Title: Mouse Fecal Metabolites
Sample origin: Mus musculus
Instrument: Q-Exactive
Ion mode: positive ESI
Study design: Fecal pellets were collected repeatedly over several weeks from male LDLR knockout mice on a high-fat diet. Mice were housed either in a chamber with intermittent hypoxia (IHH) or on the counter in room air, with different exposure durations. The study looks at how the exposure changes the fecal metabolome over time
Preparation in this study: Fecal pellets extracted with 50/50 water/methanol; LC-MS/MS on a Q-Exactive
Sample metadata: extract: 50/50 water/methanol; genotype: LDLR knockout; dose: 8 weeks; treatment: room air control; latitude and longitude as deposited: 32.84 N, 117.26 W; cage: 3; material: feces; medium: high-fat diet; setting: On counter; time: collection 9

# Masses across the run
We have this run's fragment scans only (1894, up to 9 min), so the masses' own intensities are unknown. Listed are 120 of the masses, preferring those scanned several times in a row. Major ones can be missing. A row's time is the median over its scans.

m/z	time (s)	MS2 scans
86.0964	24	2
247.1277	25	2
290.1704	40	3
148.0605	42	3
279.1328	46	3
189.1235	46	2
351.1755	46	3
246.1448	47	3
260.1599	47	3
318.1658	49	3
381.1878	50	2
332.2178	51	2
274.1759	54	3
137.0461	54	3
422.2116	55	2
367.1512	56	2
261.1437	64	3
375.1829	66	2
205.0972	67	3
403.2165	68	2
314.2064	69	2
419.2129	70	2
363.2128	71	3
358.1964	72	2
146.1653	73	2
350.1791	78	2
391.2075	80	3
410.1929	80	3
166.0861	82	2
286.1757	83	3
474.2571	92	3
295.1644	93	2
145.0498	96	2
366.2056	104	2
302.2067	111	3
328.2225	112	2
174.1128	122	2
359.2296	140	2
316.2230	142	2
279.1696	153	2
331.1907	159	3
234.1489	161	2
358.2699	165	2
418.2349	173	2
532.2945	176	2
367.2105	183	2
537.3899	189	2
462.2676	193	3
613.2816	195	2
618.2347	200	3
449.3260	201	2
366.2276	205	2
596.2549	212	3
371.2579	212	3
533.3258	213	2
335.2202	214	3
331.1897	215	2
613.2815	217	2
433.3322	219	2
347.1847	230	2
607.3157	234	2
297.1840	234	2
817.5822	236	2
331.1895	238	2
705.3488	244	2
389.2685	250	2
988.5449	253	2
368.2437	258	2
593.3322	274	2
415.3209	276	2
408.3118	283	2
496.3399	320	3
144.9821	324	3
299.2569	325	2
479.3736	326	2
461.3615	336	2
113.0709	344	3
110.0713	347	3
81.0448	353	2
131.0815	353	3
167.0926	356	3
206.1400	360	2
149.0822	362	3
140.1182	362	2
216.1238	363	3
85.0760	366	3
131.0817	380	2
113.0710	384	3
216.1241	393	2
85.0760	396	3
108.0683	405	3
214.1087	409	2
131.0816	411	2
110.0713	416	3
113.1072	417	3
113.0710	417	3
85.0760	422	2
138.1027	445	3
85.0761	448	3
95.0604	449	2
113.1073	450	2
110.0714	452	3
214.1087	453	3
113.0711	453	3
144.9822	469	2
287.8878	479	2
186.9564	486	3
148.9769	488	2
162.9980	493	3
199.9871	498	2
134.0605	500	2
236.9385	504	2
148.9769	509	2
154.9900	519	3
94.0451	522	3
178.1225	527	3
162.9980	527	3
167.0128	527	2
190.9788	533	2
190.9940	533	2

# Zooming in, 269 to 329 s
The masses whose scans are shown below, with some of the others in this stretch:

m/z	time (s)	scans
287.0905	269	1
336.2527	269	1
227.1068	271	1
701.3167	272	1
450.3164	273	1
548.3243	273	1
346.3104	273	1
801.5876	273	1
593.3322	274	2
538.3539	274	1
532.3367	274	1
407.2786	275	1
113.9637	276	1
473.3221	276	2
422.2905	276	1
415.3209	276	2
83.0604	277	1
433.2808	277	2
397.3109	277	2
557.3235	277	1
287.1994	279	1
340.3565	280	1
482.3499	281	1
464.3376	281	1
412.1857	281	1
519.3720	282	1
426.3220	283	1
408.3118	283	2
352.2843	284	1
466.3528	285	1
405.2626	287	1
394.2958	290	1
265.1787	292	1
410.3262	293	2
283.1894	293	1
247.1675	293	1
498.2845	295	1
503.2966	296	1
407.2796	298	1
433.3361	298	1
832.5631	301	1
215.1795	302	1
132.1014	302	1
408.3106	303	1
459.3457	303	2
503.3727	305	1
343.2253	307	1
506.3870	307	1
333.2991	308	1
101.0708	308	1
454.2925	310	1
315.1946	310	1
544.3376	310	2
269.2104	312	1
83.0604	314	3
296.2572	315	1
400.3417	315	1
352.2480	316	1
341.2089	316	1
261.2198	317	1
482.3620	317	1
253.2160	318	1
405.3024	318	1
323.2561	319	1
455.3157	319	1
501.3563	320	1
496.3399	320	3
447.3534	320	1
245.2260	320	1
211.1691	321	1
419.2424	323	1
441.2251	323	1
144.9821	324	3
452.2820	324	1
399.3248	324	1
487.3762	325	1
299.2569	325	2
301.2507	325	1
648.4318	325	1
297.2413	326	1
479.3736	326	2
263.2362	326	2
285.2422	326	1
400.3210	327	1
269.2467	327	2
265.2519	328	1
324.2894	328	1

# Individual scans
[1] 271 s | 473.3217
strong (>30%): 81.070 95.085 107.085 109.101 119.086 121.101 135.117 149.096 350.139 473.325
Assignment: By mass alone: 135.117 C10H15+, 121.101 C9H13+, 119.086 C9H11+, 109.101 C8H13+, 107.085 C8H11+, 95.085 C7H11+, 81.070 C6H9+. Ranked ion formulas (unconfirmed): C24H45N2O7+, score 0.18. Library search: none.

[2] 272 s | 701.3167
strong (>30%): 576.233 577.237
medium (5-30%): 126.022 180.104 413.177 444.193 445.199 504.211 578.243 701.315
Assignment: No formula scored well. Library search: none.

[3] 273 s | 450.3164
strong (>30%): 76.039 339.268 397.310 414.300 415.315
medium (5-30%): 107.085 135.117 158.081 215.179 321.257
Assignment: By mass alone: 135.117 C10H15+, 107.085 C8H11+, 76.039 C2H6NO2+. No formula scored well. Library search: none.

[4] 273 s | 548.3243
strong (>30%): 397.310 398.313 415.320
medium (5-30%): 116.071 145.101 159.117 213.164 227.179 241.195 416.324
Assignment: Likely formula C27H46O8S ([M+NH4]+, ion C27H50NO8S+).

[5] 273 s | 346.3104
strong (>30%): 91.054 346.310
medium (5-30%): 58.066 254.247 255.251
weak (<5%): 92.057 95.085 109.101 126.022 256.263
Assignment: Tentatively CC(=O)CCCCCCCCCCCC[N+](C)(C)Cc1ccccc1 or a related isomer (C23H40NO, [M]+). Class: Benzene and substituted derivatives.
Peak assignments: m/z 58.066 C3H8N+; m/z 91.054 C7H7+; m/z 95.085 C7H11+; m/z 109.101 C8H13+; m/z 254.247 C16H32NO+ (loss of C7H8); m/z 256.263 C16H34NO+ (loss of C7H6); m/z 346.310 C23H40NO+ precursor

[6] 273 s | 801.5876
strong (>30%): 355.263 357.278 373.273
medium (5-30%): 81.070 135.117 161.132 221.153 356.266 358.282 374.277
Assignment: By mass alone: 161.132 C12H17+, 135.117 C10H15+, 81.070 C6H9+. No formula scored well. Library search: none.

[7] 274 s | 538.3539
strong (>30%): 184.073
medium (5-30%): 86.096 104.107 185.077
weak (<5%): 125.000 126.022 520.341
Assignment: Likely the lipid LPC 18:1;O (C26H52NO8P, [M+H]+).
Peak assignments: m/z 86.096 C5H12N+; m/z 104.107 C5H14NO+; m/z 125.000 C2H6O4P+; m/z 184.073 C5H15NO4P+; m/z 520.341 C26H51NO7P+ (loss of H2O)

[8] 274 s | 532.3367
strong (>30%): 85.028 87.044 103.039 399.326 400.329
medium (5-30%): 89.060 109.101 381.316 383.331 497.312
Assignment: By mass alone: 109.101 C8H13+, 103.039 C4H7O3+, 89.060 C4H9O2+, 87.044 C4H7O2+, 85.028 C4H5O2+. Commonly read as 89.060 (polyethylene glycol unit), though other structures fit. Ranked ion formulas (unconfirmed): C29H46N3O6+, score 0.15. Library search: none.

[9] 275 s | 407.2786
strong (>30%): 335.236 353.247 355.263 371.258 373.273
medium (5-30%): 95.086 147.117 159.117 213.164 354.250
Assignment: Ion formula C24H39O5+; adduct and structure open. Class: Steroids and steroid derivatives.
Peak assignments: m/z 95.086 C7H11+; m/z 147.117 C11H15+; m/z 159.117 C12H15+; m/z 213.164 C16H21+ (loss of C8H18O5); m/z 335.236 C24H31O+; m/z 353.247 C24H33O2+ (loss of 3 H2O); m/z 371.258 C24H35O3+ (loss of 2 H2O)

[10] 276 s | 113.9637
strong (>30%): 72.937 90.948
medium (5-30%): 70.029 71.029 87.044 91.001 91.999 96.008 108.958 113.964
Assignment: Reads as iron adduct ion (FeC2H4NO+).

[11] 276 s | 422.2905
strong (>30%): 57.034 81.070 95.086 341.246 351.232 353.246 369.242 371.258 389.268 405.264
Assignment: Likely formula C24H36O5 ([M+NH4]+, ion C24H40NO5+). Class: Steroids and steroid derivatives.
Structure candidates for C24H36O5 [M+NH4]+, most likely first: 0.11 CC(CCC(O)O)C1CCC2C3C(=O)CC4CC(=O)CCC4(C)C3CC(=O)C12C; 0.89 not listed
Peak assignments: m/z 57.034 C3H5O+; m/z 81.070 C6H9+; m/z 95.086 C7H11+; m/z 341.246 C23H33O2+; m/z 351.232 C24H31O2+; m/z 369.242 C24H33O3+ (loss of 2 H2O + NH3); m/z 405.264 C24H37O5+ (loss of NH3)

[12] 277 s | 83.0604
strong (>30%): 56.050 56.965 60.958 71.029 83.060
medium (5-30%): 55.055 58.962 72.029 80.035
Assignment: Ion formula C4H7N2+; adduct and structure open. This scan alone may not settle the call.

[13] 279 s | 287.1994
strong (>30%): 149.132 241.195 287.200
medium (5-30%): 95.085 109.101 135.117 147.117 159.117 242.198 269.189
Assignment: Ion formula C19H27O2+; adduct and structure open.
Peak assignments: m/z 95.085 C7H11+ (loss of C12H16O2); m/z 109.101 C8H13+ (loss of C11H14O2); m/z 135.117 C10H15+ (loss of C9H12O2); m/z 147.117 C11H15+ (loss of C8H12O2); m/z 149.132 C11H17+ (loss of C8H10O2); m/z 159.117 C12H15+ (loss of C7H12O2); m/z 241.195 C18H25+ (loss of CH2O2); m/z 269.189 C19H25O+ (loss of H2O); m/z 287.200 C19H27O2+ precursor

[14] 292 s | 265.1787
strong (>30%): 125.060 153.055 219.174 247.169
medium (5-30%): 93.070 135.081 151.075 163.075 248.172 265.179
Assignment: Ion formula C16H25O3+; adduct and structure open.
Peak assignments: m/z 93.070 C7H9+ (loss of C9H16O3); m/z 125.060 C7H9O2+ (loss of C9H16O); m/z 135.081 C9H11O+ (loss of C7H14O2); m/z 151.075 C9H11O2+ (loss of C7H14O); m/z 153.055 C8H9O3+ (loss of C8H16); m/z 163.075 C10H11O2+ (loss of C6H14O); m/z 219.174 C15H23O+ (loss of CH2O2); m/z 247.169 C16H23O2+ (loss of H2O); m/z 265.179 C16H25O3+ precursor

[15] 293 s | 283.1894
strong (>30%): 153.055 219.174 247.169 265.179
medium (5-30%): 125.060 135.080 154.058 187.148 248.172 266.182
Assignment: Ion formula C16H27O4+; adduct and structure open.
Peak assignments: m/z 125.060 C7H9O2+ (loss of C9H18O2); m/z 135.080 C9H11O+ (loss of C7H16O3); m/z 153.055 C8H9O3+ (loss of C8H18O); m/z 187.148 C14H19+; m/z 219.174 C15H23O+ (loss of CH2O2 + H2O); m/z 247.169 C16H23O2+ (loss of 2 H2O); m/z 265.179 C16H25O3+ (loss of H2O)

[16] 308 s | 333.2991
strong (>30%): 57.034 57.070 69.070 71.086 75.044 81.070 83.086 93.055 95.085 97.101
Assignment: Likely formula C19H40O4 ([M+H]+, ion C19H41O4+).
Structure candidates for C19H40O4 [M+H]+, most likely first: 0.07 1-O-(1-hydroxyhexadecyl)-glycerol, CCCCCCCCCCCCCCCC(O)OCC(O)CO; 0.04 1-O-(2R-hydroxy-hexadecyl)-glycerol, CCCCCCCCCCCCCCC(O)COCC(O)CO; 0.89 not listed
Peak assignments: m/z 57.034 C3H5O+; m/z 57.070 C4H9+; m/z 69.070 C5H9+; m/z 71.086 C5H11+; m/z 75.044 C3H7O2+; m/z 81.070 C6H9+; m/z 83.086 C6H11+; m/z 93.055 C3H9O3+; m/z 95.085 C7H11+; m/z 97.101 C7H13+

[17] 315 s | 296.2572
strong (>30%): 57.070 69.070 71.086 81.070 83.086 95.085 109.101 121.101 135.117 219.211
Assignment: Ion formula C18H34NO2+; adduct and structure open.
Peak assignments: m/z 57.070 C4H9+; m/z 69.070 C5H9+; m/z 71.086 C5H11+; m/z 81.070 C6H9+; m/z 83.086 C6H11+; m/z 95.085 C7H11+; m/z 109.101 C8H13+ (loss of C10H21NO2); m/z 121.101 C9H13+ (loss of C9H21NO2); m/z 135.117 C10H15+ (loss of C8H19NO2); m/z 219.211 C16H27+ (loss of C2H7NO2)

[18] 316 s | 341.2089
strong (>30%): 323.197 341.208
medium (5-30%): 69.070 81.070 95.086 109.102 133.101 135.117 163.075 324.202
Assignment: Likely formula C20H30O3 ([M+Na]+, ion C20H30NaO3+). This scan alone may not settle the call.
Peak assignments: m/z 69.070 C5H9+; m/z 81.070 C6H9+; m/z 95.086 C7H11+; m/z 109.102 C8H13+; m/z 133.101 C10H13+; m/z 135.117 C10H15+; m/z 163.075 C10H11O2+ (loss of C10H19NaO); m/z 323.197 C20H28NaO2+ (loss of H2O); m/z 341.208 C20H30NaO3+ precursor

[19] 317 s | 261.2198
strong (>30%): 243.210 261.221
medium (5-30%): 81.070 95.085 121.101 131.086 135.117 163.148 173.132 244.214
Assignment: Tentatively the lipid FA 18:3 (C18H30O2, [M+H-H2O]+).
Peak assignments: m/z 81.070 C6H9+ (loss of C12H20O); m/z 95.085 C7H11+ (loss of C11H18O); m/z 121.101 C9H13+ (loss of C9H16O); m/z 131.086 C10H11+ (loss of C8H18O); m/z 135.117 C10H15+ (loss of C8H14O); m/z 163.148 C12H19+ (loss of C6H10O); m/z 173.132 C13H17+ (loss of C5H12O); m/z 243.210 C18H27+ (loss of H2O); m/z 261.221 C18H29O+ precursor

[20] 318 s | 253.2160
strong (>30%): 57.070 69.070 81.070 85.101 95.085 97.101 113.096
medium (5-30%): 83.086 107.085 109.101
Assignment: Tentatively 10-keto palmitic acid, CCCCCCC(=O)CCCCCCCCC(=O)O (C16H30O3, [M+H-H2O]+). Class: Fatty Acyls.
Structure candidates for C16H30O3 [M+H-H2O]+, most likely first: 0.58 10-keto palmitic acid, CCCCCCC(=O)CCCCCCCCC(=O)O; 0.42 not listed
Peak assignments: m/z 57.070 C4H9+ (loss of C12H20O2); m/z 69.070 C5H9+ (loss of C11H20O2); m/z 81.070 C6H9+ (loss of C10H20O2); m/z 83.086 C6H11+ (loss of C10H18O2); m/z 85.101 C6H13+ (loss of C10H16O2); m/z 95.085 C7H11+ (loss of C9H18O2); m/z 97.101 C7H13+ (loss of C9H16O2); m/z 107.085 C8H11+ (loss of C8H18O2); m/z 109.101 C8H13+ (loss of C8H16O2); m/z 113.096 C7H13O+ (loss of C9H16O)

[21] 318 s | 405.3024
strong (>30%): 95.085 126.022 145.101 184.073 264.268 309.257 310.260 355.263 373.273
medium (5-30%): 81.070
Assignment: By mass alone: 145.101 C11H13+, 95.085 C7H11+, 81.070 C6H9+. No formula scored well. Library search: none.

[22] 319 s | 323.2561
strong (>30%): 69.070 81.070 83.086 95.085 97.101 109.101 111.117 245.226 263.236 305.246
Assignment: Ion formula C20H35O3+; adduct and structure open.
Peak assignments: m/z 69.070 C5H9+; m/z 81.070 C6H9+; m/z 83.086 C6H11+; m/z 95.085 C7H11+; m/z 97.101 C7H13+; m/z 109.101 C8H13+; m/z 111.117 C8H15+; m/z 245.226 C18H29+ (loss of C2H6O3); m/z 263.236 C18H31O+ (loss of C2H4O2); m/z 305.246 C20H33O2+ (loss of H2O)

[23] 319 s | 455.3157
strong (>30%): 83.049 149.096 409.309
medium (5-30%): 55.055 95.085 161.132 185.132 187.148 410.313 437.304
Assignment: Losses from the precursor: H2O to 437.304, CH2O2 to 409.309. By mass alone: 161.132 C12H17+, 95.085 C7H11+, 55.055 C4H7+. No formula scored well. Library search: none.

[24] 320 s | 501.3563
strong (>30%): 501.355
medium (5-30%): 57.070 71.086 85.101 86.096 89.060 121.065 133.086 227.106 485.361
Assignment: By mass alone: 89.060 C4H9O2+, 86.096 C5H12N+, 85.101 C6H13+, 71.086 C5H11+, 57.070 C4H9+. Commonly read as 89.060 (polyethylene glycol unit), 86.096 (leucine or isoleucine immonium), though other structures fit. No formula scored well. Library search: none.

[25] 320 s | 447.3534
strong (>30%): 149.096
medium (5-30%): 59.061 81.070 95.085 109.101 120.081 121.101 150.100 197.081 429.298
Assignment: By mass alone: 121.101 C9H13+, 120.081 C8H10N+, 109.101 C8H13+, 95.085 C7H11+, 81.070 C6H9+, 59.061 C2H7N2+. No formula scored well. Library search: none.

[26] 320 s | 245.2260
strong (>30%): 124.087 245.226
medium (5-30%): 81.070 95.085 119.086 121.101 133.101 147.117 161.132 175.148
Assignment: Ion formula C18H29+; adduct and structure open.
Structure candidates for C18H30O [M+H-H2O]+, most likely first: 0.05 octadeca-7,9,12,15-tetraen-6-ol, CCC=CCC=CCC=CC=CC(O)CCCCC; 0.95 not listed
Peak assignments: m/z 81.070 C6H9+ (loss of C12H20); m/z 95.085 C7H11+ (loss of C11H18); m/z 119.086 C9H11+ (loss of C9H18); m/z 121.101 C9H13+ (loss of C9H16); m/z 133.101 C10H13+ (loss of C8H16); m/z 147.117 C11H15+ (loss of C7H14); m/z 161.132 C12H17+ (loss of C6H12); m/z 175.148 C13H19+ (loss of C5H10); m/z 245.226 C18H29+ precursor

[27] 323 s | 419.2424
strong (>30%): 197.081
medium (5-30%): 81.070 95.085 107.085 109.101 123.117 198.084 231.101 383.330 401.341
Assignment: Likely formula C24H34O6 ([M+H]+, ion C24H35O6+). Class: Prenol lipids.
Peak assignments: m/z 81.070 C6H9+; m/z 95.085 C7H11+; m/z 107.085 C8H11+; m/z 109.101 C8H13+; m/z 123.117 C9H15+; m/z 197.081 C10H13O4+; m/z 231.101 C14H15O3+ (loss of C10H20O3)

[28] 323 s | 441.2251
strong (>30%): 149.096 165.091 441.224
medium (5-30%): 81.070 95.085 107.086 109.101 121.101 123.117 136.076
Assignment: Elutes with scan 27, and the two masses fit one molecule, C24H34O6, as [M+H]+ there and [M+Na]+ here. That would make the ion C24H34NaO6+.
Peak assignments: m/z 81.070 C6H9+; m/z 95.085 C7H11+; m/z 107.086 C8H11+; m/z 109.101 C8H13+; m/z 121.101 C9H13+; m/z 123.117 C9H15+; m/z 149.096 C10H13O+; m/z 165.091 C10H13O2+; m/z 441.224 C24H34NaO6+ precursor

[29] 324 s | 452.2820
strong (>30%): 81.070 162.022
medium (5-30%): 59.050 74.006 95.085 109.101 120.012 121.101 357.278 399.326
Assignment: Ion formula probably C25H42NO4S+. This scan alone may not settle the call.
Structure candidates for C25H41NO4S [M+H]+, most likely first: 0.33 CC(=O)NC(CS(=O)CC=C(C)CCC=C(C)CCC=C(C)CCC=C(C)C)C(=O)O; 0.67 not listed
Peak assignments: m/z 59.050 C3H7O+; m/z 74.006 C2H4NS+; m/z 81.070 C6H9+; m/z 95.085 C7H11+; m/z 109.101 C8H13+; m/z 120.012 C3H6NO2S+; m/z 121.101 C9H13+; m/z 162.022 C5H8NO3S+; m/z 357.278 C24H37O2+ (loss of CH5NO2S)

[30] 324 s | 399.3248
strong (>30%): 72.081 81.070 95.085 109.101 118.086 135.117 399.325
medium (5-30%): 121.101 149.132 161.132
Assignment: Ion formula C27H43O2+; adduct and structure open. Class: Steroids and steroid derivatives.
Peak assignments: m/z 81.070 C6H9+; m/z 95.085 C7H11+; m/z 109.101 C8H13+; m/z 121.101 C9H13+; m/z 135.117 C10H15+; m/z 149.132 C11H17+; m/z 161.132 C12H17+; m/z 399.325 C27H43O2+ precursor

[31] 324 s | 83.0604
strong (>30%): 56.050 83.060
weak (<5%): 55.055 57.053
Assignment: Likely formula C4H6N2 ([M+H]+, ion C4H7N2+).
Structure candidates for C4H6N2 [M+H]+, most likely first: 0.29 Fomepizole, Cc1cn[nH]c1; 0.08 4-methylimidazole, Cc1cnc[nH]1; 0.08 1-Methylimidazole, Cn1ccnc1; 0.04 2-Methylimidazole, Cc1ncc[nH]1; 0.51 not listed
Peak assignments: m/z 56.050 C3H6N+ (loss of HCN); m/z 83.060 C4H7N2+ precursor

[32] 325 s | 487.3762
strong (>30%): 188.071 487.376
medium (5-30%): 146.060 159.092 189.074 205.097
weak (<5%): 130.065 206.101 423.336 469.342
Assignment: By mass alone: 159.092 C10H11N2+, 130.065 C9H8N+. Commonly read as 159.092 (tryptophan immonium), though other structures fit. No formula scored well. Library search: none.

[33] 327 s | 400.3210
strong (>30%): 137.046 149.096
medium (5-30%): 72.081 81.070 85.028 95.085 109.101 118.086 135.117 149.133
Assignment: Ion formula probably C26H42NO2+.
Peak assignments: m/z 72.081 C4H10N+; m/z 81.070 C6H9+; m/z 85.028 C4H5O2+; m/z 95.085 C7H11+; m/z 109.101 C8H13+; m/z 118.086 C5H12NO2+; m/z 135.117 C10H15+; m/z 137.046 C7H7NO2+•; m/z 149.096 C10H13O+; m/z 149.133 C11H17+

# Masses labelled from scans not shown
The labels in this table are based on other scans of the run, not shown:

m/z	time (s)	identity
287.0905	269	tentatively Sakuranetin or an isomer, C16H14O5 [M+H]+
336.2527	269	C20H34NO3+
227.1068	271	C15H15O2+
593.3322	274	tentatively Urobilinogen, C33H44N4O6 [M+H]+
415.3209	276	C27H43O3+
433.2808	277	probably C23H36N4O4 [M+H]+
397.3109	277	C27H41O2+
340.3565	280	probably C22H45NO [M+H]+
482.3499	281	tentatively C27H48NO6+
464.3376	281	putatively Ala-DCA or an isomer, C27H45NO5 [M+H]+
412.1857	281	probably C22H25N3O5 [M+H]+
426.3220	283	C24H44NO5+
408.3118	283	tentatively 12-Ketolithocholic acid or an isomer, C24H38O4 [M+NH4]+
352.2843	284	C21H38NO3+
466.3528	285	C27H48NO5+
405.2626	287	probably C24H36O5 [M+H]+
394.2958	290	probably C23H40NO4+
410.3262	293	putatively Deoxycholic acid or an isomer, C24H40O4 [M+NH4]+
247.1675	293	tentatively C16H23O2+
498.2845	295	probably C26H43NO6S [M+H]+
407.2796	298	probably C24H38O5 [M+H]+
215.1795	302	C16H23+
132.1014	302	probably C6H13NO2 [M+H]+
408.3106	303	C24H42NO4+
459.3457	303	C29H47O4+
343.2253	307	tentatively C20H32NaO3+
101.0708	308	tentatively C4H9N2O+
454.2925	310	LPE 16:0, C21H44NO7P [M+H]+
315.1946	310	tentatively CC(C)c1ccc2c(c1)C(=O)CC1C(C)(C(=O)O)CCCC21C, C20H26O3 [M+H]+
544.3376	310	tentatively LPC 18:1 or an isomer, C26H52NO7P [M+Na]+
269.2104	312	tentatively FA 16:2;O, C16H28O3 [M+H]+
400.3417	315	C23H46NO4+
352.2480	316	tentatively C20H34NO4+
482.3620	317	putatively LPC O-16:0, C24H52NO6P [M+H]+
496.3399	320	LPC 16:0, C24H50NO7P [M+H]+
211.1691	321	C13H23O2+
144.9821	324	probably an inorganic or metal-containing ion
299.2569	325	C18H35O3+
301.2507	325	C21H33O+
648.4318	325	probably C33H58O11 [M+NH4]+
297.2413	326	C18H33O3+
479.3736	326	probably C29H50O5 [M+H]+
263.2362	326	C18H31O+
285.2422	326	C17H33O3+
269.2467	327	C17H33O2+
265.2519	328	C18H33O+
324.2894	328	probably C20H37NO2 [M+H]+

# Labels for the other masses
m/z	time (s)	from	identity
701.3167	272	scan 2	no label
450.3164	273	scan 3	no label
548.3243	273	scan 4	probably C27H46O8S [M+NH4]+
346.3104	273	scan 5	tentatively CC(=O)CCCCCCCCCCCC[N+](C)(C)Cc1ccccc1 or an isomer, C23H40NO [M]+, usually a lab contaminant
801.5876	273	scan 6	no label
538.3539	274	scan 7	likely LPC 18:1;O, C26H52NO8P [M+H]+
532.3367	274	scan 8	no label
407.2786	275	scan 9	C24H39O5+
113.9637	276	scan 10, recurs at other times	probably an iron adduct ion (perhaps background, or a peak's tail)
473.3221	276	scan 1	no label
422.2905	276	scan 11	probably C24H36O5 [M+NH4]+
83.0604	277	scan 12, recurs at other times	probably C4H7N2+ (perhaps background, or a peak's tail)
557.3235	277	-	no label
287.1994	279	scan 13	C19H27O2+
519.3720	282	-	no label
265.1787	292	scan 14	C16H25O3+
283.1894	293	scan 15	C16H27O4+
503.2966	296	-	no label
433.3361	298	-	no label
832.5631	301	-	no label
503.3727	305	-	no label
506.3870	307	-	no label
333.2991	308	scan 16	probably C19H40O4 [M+H]+
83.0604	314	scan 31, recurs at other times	probably C4H6N2 [M+H]+ (perhaps background, or a peak's tail)
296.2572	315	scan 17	C18H34NO2+
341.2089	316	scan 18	probably C20H30O3 [M+Na]+
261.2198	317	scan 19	tentatively FA 18:3, C18H30O2 [M+H-H2O]+
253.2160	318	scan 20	tentatively 10-keto palmitic acid, C16H30O3 [M+H-H2O]+
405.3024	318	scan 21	no label
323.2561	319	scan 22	C20H35O3+
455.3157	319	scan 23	no label
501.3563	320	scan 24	no label
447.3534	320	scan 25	no label
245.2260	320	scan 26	C18H29+
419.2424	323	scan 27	probably C24H34O6 [M+H]+
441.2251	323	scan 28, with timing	probably [M+Na]+ of the molecule that gives 419.2424 (C24H34O6)
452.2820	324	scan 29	tentatively C25H42NO4S+
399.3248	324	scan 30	C27H43O2+
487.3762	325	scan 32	no label
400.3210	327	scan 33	tentatively C26H42NO2+

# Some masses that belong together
- At 323 s, 2 masses probably come from one molecule, C24H34O6: 419.2424 [M+H]+ and 441.2251 [M+Na]+.